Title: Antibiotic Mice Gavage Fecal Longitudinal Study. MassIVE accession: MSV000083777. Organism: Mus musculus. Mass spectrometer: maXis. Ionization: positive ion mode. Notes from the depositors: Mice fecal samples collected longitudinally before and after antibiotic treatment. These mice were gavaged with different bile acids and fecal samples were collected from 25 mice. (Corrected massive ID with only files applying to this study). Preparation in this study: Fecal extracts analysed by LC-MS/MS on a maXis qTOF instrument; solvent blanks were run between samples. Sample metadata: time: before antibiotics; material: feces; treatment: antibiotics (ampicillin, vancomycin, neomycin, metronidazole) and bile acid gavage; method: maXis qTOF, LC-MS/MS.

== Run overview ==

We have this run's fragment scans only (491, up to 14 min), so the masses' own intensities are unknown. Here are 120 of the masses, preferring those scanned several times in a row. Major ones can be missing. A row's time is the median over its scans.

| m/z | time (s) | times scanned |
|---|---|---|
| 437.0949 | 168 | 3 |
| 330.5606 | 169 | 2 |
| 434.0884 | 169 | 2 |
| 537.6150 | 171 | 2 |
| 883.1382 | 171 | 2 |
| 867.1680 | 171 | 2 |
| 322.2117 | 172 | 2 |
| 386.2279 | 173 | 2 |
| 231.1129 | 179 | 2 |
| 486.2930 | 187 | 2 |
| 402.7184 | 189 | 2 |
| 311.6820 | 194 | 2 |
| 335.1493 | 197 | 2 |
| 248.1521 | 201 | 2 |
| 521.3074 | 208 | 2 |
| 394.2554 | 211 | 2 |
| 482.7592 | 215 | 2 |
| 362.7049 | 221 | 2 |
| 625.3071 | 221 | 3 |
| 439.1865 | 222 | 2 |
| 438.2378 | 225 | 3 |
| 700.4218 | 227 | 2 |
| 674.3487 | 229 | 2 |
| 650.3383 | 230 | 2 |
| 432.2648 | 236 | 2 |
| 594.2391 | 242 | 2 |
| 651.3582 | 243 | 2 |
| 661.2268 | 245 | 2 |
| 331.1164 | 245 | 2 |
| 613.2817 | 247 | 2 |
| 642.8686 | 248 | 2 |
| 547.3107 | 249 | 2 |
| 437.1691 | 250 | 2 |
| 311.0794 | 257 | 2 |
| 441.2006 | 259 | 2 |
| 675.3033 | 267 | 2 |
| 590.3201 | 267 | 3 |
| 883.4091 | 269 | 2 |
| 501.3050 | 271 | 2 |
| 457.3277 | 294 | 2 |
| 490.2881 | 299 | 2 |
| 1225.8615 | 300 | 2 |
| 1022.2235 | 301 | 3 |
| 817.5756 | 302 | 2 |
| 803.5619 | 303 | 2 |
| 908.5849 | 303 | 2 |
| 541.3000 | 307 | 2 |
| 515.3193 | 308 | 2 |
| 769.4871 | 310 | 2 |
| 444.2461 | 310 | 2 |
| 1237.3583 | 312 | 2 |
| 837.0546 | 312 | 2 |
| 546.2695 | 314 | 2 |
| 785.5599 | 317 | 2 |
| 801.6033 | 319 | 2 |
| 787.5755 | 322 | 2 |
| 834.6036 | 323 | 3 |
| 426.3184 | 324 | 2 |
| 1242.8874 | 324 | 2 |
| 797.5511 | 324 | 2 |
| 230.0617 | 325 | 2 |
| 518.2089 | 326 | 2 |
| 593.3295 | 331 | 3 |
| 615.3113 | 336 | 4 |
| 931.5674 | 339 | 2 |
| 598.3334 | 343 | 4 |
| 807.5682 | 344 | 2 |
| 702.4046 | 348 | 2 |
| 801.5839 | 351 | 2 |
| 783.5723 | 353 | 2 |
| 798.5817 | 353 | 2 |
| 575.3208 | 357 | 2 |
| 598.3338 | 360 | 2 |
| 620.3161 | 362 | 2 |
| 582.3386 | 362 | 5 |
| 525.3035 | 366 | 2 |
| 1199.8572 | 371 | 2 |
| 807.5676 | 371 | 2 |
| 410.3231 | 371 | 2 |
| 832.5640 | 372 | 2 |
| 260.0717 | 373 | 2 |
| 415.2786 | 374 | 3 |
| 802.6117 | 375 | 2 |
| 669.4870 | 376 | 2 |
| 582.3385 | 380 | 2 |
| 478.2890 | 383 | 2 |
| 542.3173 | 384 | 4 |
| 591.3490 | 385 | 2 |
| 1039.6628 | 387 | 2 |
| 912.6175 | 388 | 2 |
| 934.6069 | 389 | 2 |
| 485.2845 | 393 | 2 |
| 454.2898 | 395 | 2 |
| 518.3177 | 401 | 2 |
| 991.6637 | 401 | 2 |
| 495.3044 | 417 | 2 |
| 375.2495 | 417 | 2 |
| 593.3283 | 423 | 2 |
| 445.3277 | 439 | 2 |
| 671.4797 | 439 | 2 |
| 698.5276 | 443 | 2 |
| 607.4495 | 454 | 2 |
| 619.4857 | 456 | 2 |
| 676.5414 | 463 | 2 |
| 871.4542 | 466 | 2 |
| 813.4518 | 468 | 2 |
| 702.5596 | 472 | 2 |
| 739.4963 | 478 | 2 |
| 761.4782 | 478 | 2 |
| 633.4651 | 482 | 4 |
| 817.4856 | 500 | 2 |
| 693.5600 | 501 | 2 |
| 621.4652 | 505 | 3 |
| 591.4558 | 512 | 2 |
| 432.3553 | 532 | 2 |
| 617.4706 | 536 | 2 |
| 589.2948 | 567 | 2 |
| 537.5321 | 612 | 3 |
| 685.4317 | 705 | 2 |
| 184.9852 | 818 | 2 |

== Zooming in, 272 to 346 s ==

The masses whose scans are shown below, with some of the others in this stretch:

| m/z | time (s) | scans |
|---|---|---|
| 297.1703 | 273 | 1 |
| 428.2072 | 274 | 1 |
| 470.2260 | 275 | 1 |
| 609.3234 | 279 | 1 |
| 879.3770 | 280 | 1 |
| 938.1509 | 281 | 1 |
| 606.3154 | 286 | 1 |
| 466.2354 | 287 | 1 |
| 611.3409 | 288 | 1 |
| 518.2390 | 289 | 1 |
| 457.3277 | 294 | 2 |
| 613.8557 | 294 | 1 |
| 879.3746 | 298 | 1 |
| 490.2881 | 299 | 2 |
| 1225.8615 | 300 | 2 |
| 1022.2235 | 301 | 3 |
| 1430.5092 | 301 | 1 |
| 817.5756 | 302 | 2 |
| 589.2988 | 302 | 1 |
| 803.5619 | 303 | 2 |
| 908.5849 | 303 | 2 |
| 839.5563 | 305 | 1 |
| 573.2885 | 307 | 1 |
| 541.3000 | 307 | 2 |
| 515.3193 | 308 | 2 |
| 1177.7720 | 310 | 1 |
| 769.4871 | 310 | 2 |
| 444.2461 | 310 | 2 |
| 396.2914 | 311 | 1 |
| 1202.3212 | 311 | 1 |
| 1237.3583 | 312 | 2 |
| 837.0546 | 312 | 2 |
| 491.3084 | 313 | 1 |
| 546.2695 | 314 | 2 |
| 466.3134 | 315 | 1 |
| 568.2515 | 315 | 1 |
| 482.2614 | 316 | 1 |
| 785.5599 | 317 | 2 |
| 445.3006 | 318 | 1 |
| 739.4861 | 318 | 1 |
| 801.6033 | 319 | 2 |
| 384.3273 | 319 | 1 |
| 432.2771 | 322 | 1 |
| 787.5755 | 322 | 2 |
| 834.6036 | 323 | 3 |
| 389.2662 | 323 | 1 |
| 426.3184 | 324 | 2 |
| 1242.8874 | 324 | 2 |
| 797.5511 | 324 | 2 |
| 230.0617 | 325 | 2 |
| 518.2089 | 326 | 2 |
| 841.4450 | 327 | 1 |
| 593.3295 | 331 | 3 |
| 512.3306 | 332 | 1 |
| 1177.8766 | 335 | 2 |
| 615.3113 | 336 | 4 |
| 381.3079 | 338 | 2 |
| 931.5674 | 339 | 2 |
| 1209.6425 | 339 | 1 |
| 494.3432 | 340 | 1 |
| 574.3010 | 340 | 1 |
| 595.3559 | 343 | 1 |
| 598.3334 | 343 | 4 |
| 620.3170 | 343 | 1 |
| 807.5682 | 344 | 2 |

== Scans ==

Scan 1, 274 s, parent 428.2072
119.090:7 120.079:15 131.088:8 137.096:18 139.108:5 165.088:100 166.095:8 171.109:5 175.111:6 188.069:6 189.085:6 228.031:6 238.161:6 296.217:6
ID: Tentative composition C21H34NO6S+. This scan alone may not settle the call. Some main peaks are unassigned, so the spectrum may be mixed.

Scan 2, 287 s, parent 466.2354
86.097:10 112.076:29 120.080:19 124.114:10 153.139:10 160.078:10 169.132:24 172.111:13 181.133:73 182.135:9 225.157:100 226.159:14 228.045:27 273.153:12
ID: C23H36N3O5S+; most likely C23H35N3O5S as [M+H]+. No structure assigned. This scan alone may not settle the call. Confidence 0.82.
Peak formulas, by exact mass: m/z 86.097 C5H12N+; m/z 112.076 C6H10NO+; m/z 120.080 C8H10N+; m/z 160.078 C7H14NOS+; m/z 169.132 C9H17N2O+; m/z 172.111 C12H14N+; m/z 181.133 C10H17N2O+; m/z 225.157 C12H21N2O2+; m/z 228.045 C13H10NOS+; m/z 273.153 C17H23NS+•

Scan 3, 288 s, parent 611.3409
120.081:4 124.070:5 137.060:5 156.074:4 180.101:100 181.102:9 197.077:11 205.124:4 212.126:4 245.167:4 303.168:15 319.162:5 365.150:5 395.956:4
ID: C33H47N4O7+; most likely C33H46N4O7 as [M+H]+. No structure assigned. This scan alone may not settle the call. Confidence 0.76.
Peak formulas, by exact mass: m/z 120.081 C8H10N+; m/z 137.060 C8H9O2+; m/z 180.101 C10H14NO2+; m/z 197.077 C5H13N2O6+; m/z 303.168 C17H23N2O3+; m/z 365.150 C21H21N2O4+

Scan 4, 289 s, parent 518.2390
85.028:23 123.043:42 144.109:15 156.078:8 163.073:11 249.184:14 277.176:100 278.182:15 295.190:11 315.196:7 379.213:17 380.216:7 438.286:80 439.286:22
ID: C24H40NO9S+; most likely C24H39NO9S as [M+H]+. No structure assigned. Confidence 0.78.
Chance of each structure for C24H39NO9S [M+H]+: 0.22 C[N+](C)(C)CC(CC(=O)[O-])OC(=O)CCCCCCCCCCc1cc(O)cc(OS(=O)(=O)O)c1 (in silico); 0.78 something else
Peak formulas, by exact mass: m/z 85.028 C4H5O2+; m/z 123.043 C7H7O2+; m/z 249.184 C16H25O2+; m/z 295.190 C17H27O4+; m/z 315.196 C17H31O3S+; m/z 379.213 C18H35O6S+; m/z 438.286 C24H40NO6+ (SO3 lost)

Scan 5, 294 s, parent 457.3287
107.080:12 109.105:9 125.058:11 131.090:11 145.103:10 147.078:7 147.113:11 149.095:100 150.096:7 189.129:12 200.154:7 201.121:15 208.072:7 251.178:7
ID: The ion is C29H45O4+. This scan alone may not settle the call. Confidence 0.93.
Peak formulas, by exact mass: m/z 149.095 C10H13O+; m/z 251.178 C19H23+

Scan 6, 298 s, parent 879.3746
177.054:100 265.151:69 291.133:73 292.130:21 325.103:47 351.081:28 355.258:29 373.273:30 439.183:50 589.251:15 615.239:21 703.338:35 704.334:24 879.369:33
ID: C48H55N4O12+; most likely C48H54N4O12 as [M+H]+. No structure assigned. Confidence 0.80.
Chance of each structure for C48H54N4O12 [M+H]+: 0.12 COc1cc(C=CC(=O)NCCCCNC(=O)C=Cc2cc(OC)c3c(c2)C(C(=O)NCCCCNC(=O)C=Cc2ccc(O)c(OC)c2)C(c2ccc(O)c(OC)c2)O3)ccc1O (in silico); 0.88 something else
Peak formulas, by exact mass: m/z 177.054 C10H9O3+; m/z 291.133 C15H19N2O4+; m/z 355.258 C19H35N2O4+; m/z 373.273 C24H37O3+; m/z 879.369 precursor

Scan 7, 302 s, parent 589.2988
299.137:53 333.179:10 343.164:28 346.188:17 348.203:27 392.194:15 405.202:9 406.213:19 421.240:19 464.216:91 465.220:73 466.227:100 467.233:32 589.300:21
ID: C33H41N4O6+; most likely C33H40N4O6 as [M+H]+. No structure assigned. Confidence 0.84.
Chance of each structure for C33H40N4O6 [M+H]+: 0.13 CC=C1C(=CC2=NC(=Cc3[nH]c(CC4NC(=O)C(CC)=C4C)c(C)c3CCC(=O)O)C(CCC(=O)O)=C2C)NC(=O)C1C (in silico); 0.87 something else
Peak formulas, by exact mass: m/z 299.137 C17H19N2O3+; m/z 333.179 C18H25N2O4+; m/z 343.164 C19H23N2O4+; m/z 346.188 C22H24N3O+; m/z 348.203 C22H26N3O+; m/z 392.194 C23H26N3O3+; m/z 421.240 C30H31NO+•; m/z 464.216 C26H30N3O5+; m/z 589.300 precursor

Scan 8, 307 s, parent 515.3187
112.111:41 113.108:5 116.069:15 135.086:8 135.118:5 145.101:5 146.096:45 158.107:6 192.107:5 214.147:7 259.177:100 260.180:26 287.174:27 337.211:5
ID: Tentative composition C28H43N4O5+. This scan alone may not settle the call. Confidence 0.84.
Chance of each structure for C28H42N4O5 [M+H]+: 0.11 CC(C)CC1NCCN(C(Cc2ccccc2)C(=O)N2CCC(CC(N)=O)C2C(=O)OC(C)(C)C)C1=O; 0.89 something else
Peak formulas, by exact mass: m/z 112.111 C7H14N+; m/z 145.101 C11H13+; m/z 146.096 C10H12N+; m/z 287.174 C17H23N2O2+; m/z 337.211 C18H29N2O4+

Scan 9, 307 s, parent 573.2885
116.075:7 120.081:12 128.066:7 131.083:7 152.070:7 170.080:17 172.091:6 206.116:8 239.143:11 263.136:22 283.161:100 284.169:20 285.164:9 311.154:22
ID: Tentative composition C29H41N4O8+. This scan alone may not settle the call. Confidence 0.71.
Peak formulas, by exact mass: m/z 120.081 C8H10N+; m/z 152.070 C8H10NO2+; m/z 170.080 C8H12NO3+; m/z 206.116 C12H16NO2+; m/z 239.143 C17H19O+; m/z 283.161 C9H23N4O6+; m/z 284.169 C11H26NO7+

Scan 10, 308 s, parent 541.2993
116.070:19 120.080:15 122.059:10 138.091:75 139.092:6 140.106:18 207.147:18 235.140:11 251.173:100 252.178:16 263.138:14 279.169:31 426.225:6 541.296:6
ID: C29H41N4O6+; most likely C29H40N4O6 as [M+H]+. No structure assigned. Confidence 0.71.
Peak formulas, by exact mass: m/z 116.070 C5H10NO2+; m/z 120.080 C8H10N+; m/z 122.059 C7H8NO+; m/z 138.091 C8H12NO+; m/z 140.106 C8H14NO+; m/z 207.147 C12H19N2O+; m/z 251.173 C14H23N2O2+; m/z 263.138 C14H19N2O3+; m/z 279.169 C15H23N2O3+; m/z 426.225 C25H32NO5+; m/z 541.296 precursor

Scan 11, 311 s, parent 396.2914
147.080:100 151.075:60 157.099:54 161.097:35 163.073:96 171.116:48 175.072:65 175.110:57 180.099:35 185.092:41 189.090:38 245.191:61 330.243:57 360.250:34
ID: Low-mass fragments fit 171.116 C13H15+.

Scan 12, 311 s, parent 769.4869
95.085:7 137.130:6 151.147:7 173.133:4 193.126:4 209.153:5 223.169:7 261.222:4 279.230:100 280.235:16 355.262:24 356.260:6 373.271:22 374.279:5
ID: Low-mass fragments fit 151.147 C11H19+, 95.085 C7H11+.

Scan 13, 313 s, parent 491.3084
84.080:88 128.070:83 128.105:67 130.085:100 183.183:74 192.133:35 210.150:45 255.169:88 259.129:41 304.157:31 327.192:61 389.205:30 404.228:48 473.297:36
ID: Tentative composition C27H43N2O6+. Confidence 0.69.
Peak formulas, by exact mass: m/z 84.080 C5H10N+; m/z 128.070 C6H10NO2+; m/z 130.085 C6H12NO2+; m/z 255.169 C13H23N2O3+; m/z 259.129 C11H19N2O5+; m/z 327.192 C21H27O3+; m/z 389.205 C21H29N2O5+; m/z 404.228 C22H32N2O5+•; m/z 473.297 C27H41N2O5+ (H2O lost)

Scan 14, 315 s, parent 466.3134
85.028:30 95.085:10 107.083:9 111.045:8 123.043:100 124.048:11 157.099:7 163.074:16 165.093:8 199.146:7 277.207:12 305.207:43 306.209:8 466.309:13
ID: The ion is C26H44NO6+. This scan alone may not settle the call. Confidence 0.91.
Peak formulas, by exact mass: m/z 85.028 C4H5O2+; m/z 95.085 C7H11+; m/z 123.043 C7H7O2+; m/z 163.074 C10H11O2+; m/z 466.309 precursor

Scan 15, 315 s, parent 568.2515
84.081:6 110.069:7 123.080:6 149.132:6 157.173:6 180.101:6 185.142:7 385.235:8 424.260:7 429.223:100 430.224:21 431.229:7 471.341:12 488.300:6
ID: C26H43NNaO9S+; most likely C26H43NO9S as [M+Na]+. No structure assigned. Another ion of the same compound would help confirm this. Confidence 0.88.
Peak formulas, by exact mass: m/z 123.080 C8H11O+; m/z 149.132 C11H17+; m/z 180.101 C10H14NO2+

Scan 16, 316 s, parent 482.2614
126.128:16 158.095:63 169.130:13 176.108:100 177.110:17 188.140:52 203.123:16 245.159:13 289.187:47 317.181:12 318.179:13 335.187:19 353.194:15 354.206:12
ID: Low-mass fragments fit 158.095 C11H12N+, 126.128 C8H16N+.

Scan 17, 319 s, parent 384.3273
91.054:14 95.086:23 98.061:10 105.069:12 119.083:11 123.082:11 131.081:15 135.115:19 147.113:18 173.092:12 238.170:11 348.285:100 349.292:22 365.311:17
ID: Low-mass fragments fit 135.115 C10H15+, 131.081 C5H11N2O2+, 105.069 C8H9+, 98.061 C5H8NO+, 95.086 C7H11+, 91.054 C7H7+.

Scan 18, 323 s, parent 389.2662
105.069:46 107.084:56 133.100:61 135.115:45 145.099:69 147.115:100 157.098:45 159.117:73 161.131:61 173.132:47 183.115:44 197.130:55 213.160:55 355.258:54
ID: C24H37O4+; most likely C24H36O4 as [M+H]+. No structure assigned. Confidence 0.79. Likely class: Steroids and steroid derivatives.
Peak formulas, by exact mass: m/z 105.069 C8H9+; m/z 107.084 C8H11+; m/z 133.100 C10H13+; m/z 135.115 C10H15+; m/z 159.117 C12H15+; m/z 161.131 C12H17+; m/z 173.132 C13H17+; m/z 197.130 C15H17+

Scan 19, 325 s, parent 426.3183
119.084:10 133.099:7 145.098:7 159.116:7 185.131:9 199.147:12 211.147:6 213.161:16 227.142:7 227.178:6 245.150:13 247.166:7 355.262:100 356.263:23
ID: Low-mass fragments fit 159.116 C12H15+. Candidate ion formulas, none certain: C24H44NO5+ 0.11.

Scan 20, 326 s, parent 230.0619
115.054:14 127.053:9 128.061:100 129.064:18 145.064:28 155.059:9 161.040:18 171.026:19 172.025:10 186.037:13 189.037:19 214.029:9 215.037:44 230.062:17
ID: Tentative composition C13H12NOS+. The call may need more than this one scan. Confidence 0.79.
Chance of each structure for C13H11NOS [M+H]+: 0.37 2,4-dimethylbenzo[e][1,3]benzothiazol-5-ol, Cc1nc2c(s1)c(C)c(O)c1ccccc12; 0.63 something else
Peak formulas, by exact mass: m/z 115.054 C9H7+; m/z 127.053 C10H7+; m/z 128.061 C10H8+•; m/z 145.064 C10H9O+ (C3H3NS lost); m/z 171.026 C11H7S+ (C2H5NO lost); m/z 186.037 C11H8NS+ (C2H4O lost); m/z 189.037 C11H9OS+ (C2H3N lost); m/z 230.062 precursor

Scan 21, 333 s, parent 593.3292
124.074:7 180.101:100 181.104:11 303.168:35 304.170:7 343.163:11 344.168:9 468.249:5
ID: [M+H]+ of C33H44N4O6; best candidate, uncertain: Urobilinogen, CCC1=C(C)C(Cc2[nH]c(Cc3[nH]c(CC4NC(=O)C(C)=C4CC)c(C)c3CCC(=O)O)c(CCC(=O)O)c2C)NC1=O. Confidence 0.65. Likely class: Tetrapyrroles and derivatives.
Chance of each structure for C33H44N4O6 [M+H]+: 0.65 Urobilinogen, CCC1=C(C)C(Cc2[nH]c(Cc3[nH]c(CC4NC(=O)C(C)=C4CC)c(C)c3CCC(=O)O)c(CCC(=O)O)c2C)NC1=O; 0.06 CCC1=C(C)C(Cc2[nH]c(Cc3[nH]c(CC4NC(=O)C(CC)=C4C)c(C)c3CCC(=O)O)c(CCC(=O)O)c2C)NC1=O; 0.29 something else
Peak formulas, by exact mass: m/z 124.074 C7H10NO+; m/z 180.101 C10H14NO2+; m/z 303.168 C17H23N2O3+; m/z 343.163 C19H23N2O4+

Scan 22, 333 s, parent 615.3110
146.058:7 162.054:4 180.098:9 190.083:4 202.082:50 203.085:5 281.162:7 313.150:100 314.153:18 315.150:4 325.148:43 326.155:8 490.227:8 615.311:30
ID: Comes out with scan 21, and together they fit one molecule, C33H44N4O6, as [M+H]+ there and [M+Na]+ here. [M+Na]+ of C33H44N4O6, probably Urobilinogen, CCC1=C(C)C(Cc2[nH]c(Cc3[nH]c(CC4NC(=O)C(C)=C4CC)c(C)c3CCC(=O)O)c(CCC(=O)O)c2C)NC1=O. Confidence 0.71. Likely class: Tetrapyrroles and derivatives.
Chance of each structure for C33H44N4O6 [M+Na]+: 0.71 Urobilinogen, CCC1=C(C)C(Cc2[nH]c(Cc3[nH]c(CC4NC(=O)C(C)=C4CC)c(C)c3CCC(=O)O)c(CCC(=O)O)c2C)NC1=O; 0.08 CCC1=C(C)C(Cc2[nH]c(Cc3[nH]c(CC4NC(=O)C(CC)=C4C)c(C)c3CCC(=O)O)c(CCC(=O)O)c2C)NC1=O; 0.21 something else
Peak formulas, by exact mass: m/z 180.098 C8H15NNaO2+; m/z 190.083 C9H13NNaO2+; m/z 315.150 C12H24N2NaO6+; m/z 326.155 C14H25NNaO6+; m/z 490.227 C26H33N3NaO5+; m/z 615.311 precursor

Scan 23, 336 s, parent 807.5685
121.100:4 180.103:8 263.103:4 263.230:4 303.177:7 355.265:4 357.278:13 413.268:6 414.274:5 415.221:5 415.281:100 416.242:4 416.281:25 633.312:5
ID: Tentative composition C48H80NaO8+. This scan alone may not settle the call. Confidence 0.88.
Peak formulas, by exact mass: m/z 263.103 C16H16NaO2+; m/z 303.177 C13H28NaO6+; m/z 357.278 C24H37O2+; m/z 413.268 C26H37O4+

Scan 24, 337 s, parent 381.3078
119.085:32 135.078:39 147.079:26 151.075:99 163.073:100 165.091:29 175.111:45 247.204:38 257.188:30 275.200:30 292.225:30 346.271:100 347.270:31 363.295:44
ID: Tentative composition C22H41N2O3+.

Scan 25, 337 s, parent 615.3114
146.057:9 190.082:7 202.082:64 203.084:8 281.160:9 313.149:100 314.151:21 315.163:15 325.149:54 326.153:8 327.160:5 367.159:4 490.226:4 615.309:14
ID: Appears at about the same time as scan 21, and together they fit one molecule, C33H44N4O6, as [M+H]+ there and [M+Na]+ here. [M+Na]+ of C33H44N4O6, probably Urobilinogen, CCC1=C(C)C(Cc2[nH]c(Cc3[nH]c(CC4NC(=O)C(C)=C4CC)c(C)c3CCC(=O)O)c(CCC(=O)O)c2C)NC1=O. Confidence 0.71. Likely class: Tetrapyrroles and derivatives.
Chance of each structure for C33H44N4O6 [M+Na]+: 0.71 Urobilinogen, CCC1=C(C)C(Cc2[nH]c(Cc3[nH]c(CC4NC(=O)C(C)=C4CC)c(C)c3CCC(=O)O)c(CCC(=O)O)c2C)NC1=O; 0.08 CCC1=C(C)C(Cc2[nH]c(Cc3[nH]c(CC4NC(=O)C(CC)=C4C)c(C)c3CCC(=O)O)c(CCC(=O)O)c2C)NC1=O; 0.21 something else
Peak formulas, by exact mass: m/z 146.057 C7H9NNaO+; m/z 315.163 C11H24N4NaO5+; m/z 327.160 C21H19N4+; m/z 615.309 precursor

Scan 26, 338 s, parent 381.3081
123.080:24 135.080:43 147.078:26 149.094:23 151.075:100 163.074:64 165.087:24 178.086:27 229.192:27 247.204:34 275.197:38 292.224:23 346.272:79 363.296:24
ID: Tentative composition C22H41N2O3+. Confidence 0.55.
Peak formulas, by exact mass: m/z 123.080 C8H11O+; m/z 135.080 C9H11O+; m/z 151.075 C9H11O2+; m/z 163.074 C10H11O2+; m/z 178.086 C10H12NO2+; m/z 247.204 C17H27O+; m/z 292.224 C18H30NO2+ (C4H11NO lost); m/z 346.272 C22H36NO2+ (H2O + NH3 lost)

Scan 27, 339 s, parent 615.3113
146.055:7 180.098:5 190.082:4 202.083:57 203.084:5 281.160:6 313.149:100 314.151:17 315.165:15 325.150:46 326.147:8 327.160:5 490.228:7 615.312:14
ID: Elutes with scan 21, and the two masses fit one molecule, C33H44N4O6, as [M+H]+ there and [M+Na]+ here. [M+Na]+ of C33H44N4O6, probably Urobilinogen, CCC1=C(C)C(Cc2[nH]c(Cc3[nH]c(CC4NC(=O)C(C)=C4CC)c(C)c3CCC(=O)O)c(CCC(=O)O)c2C)NC1=O. Confidence 0.72. Likely class: Tetrapyrroles and derivatives.
Chance of each structure for C33H44N4O6 [M+Na]+: 0.72 Urobilinogen, CCC1=C(C)C(Cc2[nH]c(Cc3[nH]c(CC4NC(=O)C(C)=C4CC)c(C)c3CCC(=O)O)c(CCC(=O)O)c2C)NC1=O; 0.08 CCC1=C(C)C(Cc2[nH]c(Cc3[nH]c(CC4NC(=O)C(CC)=C4C)c(C)c3CCC(=O)O)c(CCC(=O)O)c2C)NC1=O; 0.20 something else
Peak formulas, by exact mass: m/z 146.055 C4H8N3O3+; m/z 180.098 C8H15NNaO2+; m/z 327.160 C21H19N4+; m/z 615.312 precursor

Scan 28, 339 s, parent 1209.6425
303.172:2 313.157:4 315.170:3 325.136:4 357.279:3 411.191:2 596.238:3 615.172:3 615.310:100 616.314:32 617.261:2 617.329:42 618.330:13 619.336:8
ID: Tentative composition C66H88N8NaO12+. The selected precursor is its M+2 isotope peak.

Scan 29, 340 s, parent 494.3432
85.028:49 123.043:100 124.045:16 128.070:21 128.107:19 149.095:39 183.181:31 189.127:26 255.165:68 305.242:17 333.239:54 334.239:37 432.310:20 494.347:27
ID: Tentative composition C28H48NO6+. This scan alone may not settle the call. Confidence 0.75.
Peak formulas, by exact mass: m/z 85.028 C4H5O2+; m/z 123.043 C7H7O2+; m/z 128.070 C6H10NO2+; m/z 128.107 C7H14NO+; m/z 149.095 C10H13O+; m/z 189.127 C13H17O+; m/z 333.239 C21H33O3+; m/z 432.310 C26H42NO4+ (C2H6O2 lost); m/z 494.347 precursor

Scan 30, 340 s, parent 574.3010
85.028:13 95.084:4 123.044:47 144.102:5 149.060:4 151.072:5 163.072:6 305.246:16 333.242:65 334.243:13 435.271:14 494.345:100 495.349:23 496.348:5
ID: C28H48NO9S+; most likely C28H47NO9S as [M+H]+. No structure assigned. Confidence 0.90.
Chance of each structure for C28H47NO9S [M+H]+: 0.21 C[N+](C)(C)CC(CC(=O)[O-])OC(=O)CCCCCCCCCCCCCCc1cc(O)cc(OS(=O)(=O)O)c1 (in silico); 0.79 something else
Peak formulas, by exact mass: m/z 85.028 C4H5O2+; m/z 123.044 C7H7O2+; m/z 144.102 C7H14NO2+; m/z 149.060 C9H9O2+; m/z 305.246 C20H33O2+; m/z 333.242 C21H33O3+; m/z 435.271 C25H39O6+; m/z 494.345 C28H48NO6+ (SO3 lost)

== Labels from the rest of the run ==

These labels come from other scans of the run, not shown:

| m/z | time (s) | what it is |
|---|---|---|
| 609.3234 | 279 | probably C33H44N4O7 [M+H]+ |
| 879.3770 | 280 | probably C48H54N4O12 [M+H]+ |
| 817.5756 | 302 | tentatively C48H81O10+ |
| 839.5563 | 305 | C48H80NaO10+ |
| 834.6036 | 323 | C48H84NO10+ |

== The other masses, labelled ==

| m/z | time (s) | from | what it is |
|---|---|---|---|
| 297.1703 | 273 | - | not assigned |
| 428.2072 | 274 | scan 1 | tentatively C21H34NO6S+ (the spectrum may be mixed) |
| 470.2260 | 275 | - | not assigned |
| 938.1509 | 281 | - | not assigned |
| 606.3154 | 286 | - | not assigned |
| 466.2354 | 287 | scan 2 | probably C23H35N3O5S [M+H]+ |
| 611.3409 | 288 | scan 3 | probably C33H46N4O7 [M+H]+ |
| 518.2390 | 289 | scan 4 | probably C24H39NO9S [M+H]+ |
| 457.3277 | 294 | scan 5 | probably C29H45O4+ |
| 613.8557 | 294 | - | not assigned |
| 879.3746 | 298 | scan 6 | probably C48H54N4O12 [M+H]+ |
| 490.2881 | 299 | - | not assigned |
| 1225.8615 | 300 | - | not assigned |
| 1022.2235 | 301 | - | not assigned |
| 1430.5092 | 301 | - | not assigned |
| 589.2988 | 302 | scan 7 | probably C33H40N4O6 [M+H]+ |
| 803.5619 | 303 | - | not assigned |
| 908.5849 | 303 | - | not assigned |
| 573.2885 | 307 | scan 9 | tentatively C29H41N4O8+ |
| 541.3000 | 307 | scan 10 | probably C29H40N4O6 [M+H]+ |
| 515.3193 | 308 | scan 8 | tentatively C28H43N4O5+ |
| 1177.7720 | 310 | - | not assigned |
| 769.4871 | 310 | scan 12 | not assigned |
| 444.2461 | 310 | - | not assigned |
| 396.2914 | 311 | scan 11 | not assigned |
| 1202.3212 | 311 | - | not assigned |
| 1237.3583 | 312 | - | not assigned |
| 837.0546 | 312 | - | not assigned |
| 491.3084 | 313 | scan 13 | tentatively C27H43N2O6+ |
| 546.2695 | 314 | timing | probably [M+H]+ of the molecule that gives 568.2515 (C26H43NO9S) |
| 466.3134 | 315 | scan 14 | probably C26H44NO6+ |
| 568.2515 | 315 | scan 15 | probably C26H43NO9S [M+Na]+ |
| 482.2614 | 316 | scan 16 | not assigned |
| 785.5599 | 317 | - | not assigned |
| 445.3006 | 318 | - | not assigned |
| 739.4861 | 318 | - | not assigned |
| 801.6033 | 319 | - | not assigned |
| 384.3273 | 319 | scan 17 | not assigned |
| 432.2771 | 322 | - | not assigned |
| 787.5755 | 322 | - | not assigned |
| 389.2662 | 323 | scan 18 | probably C24H36O4 [M+H]+ |
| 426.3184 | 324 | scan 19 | not assigned |
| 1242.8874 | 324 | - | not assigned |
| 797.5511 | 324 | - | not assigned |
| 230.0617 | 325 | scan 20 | tentatively C13H12NOS+ |
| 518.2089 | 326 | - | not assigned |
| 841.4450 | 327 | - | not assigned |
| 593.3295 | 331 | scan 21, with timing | probably [M+H]+ of the molecule that gives 615.3113 (likely Urobilinogen) |
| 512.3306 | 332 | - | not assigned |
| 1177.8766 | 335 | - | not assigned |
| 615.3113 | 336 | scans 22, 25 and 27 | likely Urobilinogen, C33H44N4O6 [M+Na]+ |
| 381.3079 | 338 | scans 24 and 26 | tentatively C22H41N2O3+ |
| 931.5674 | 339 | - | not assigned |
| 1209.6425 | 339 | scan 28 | perhaps an isotope peak of C66H88N8NaO12+ |
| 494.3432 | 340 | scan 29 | tentatively C28H48NO6+ |
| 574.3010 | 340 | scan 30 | probably C28H47NO9S [M+H]+ |
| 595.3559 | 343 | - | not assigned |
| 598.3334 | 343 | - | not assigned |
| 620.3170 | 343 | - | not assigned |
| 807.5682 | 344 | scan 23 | tentatively C48H80NaO8+ |

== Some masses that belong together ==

- At 315 s, 2 masses probably come from one molecule, C26H43NO9S: 568.2515 [M+Na]+ and 546.2695 [M+H]+.
- At 336 s, 2 masses probably come from one molecule, likely Urobilinogen (C33H44N4O6): 615.3113 [M+Na]+ and 593.3295 [M+H]+.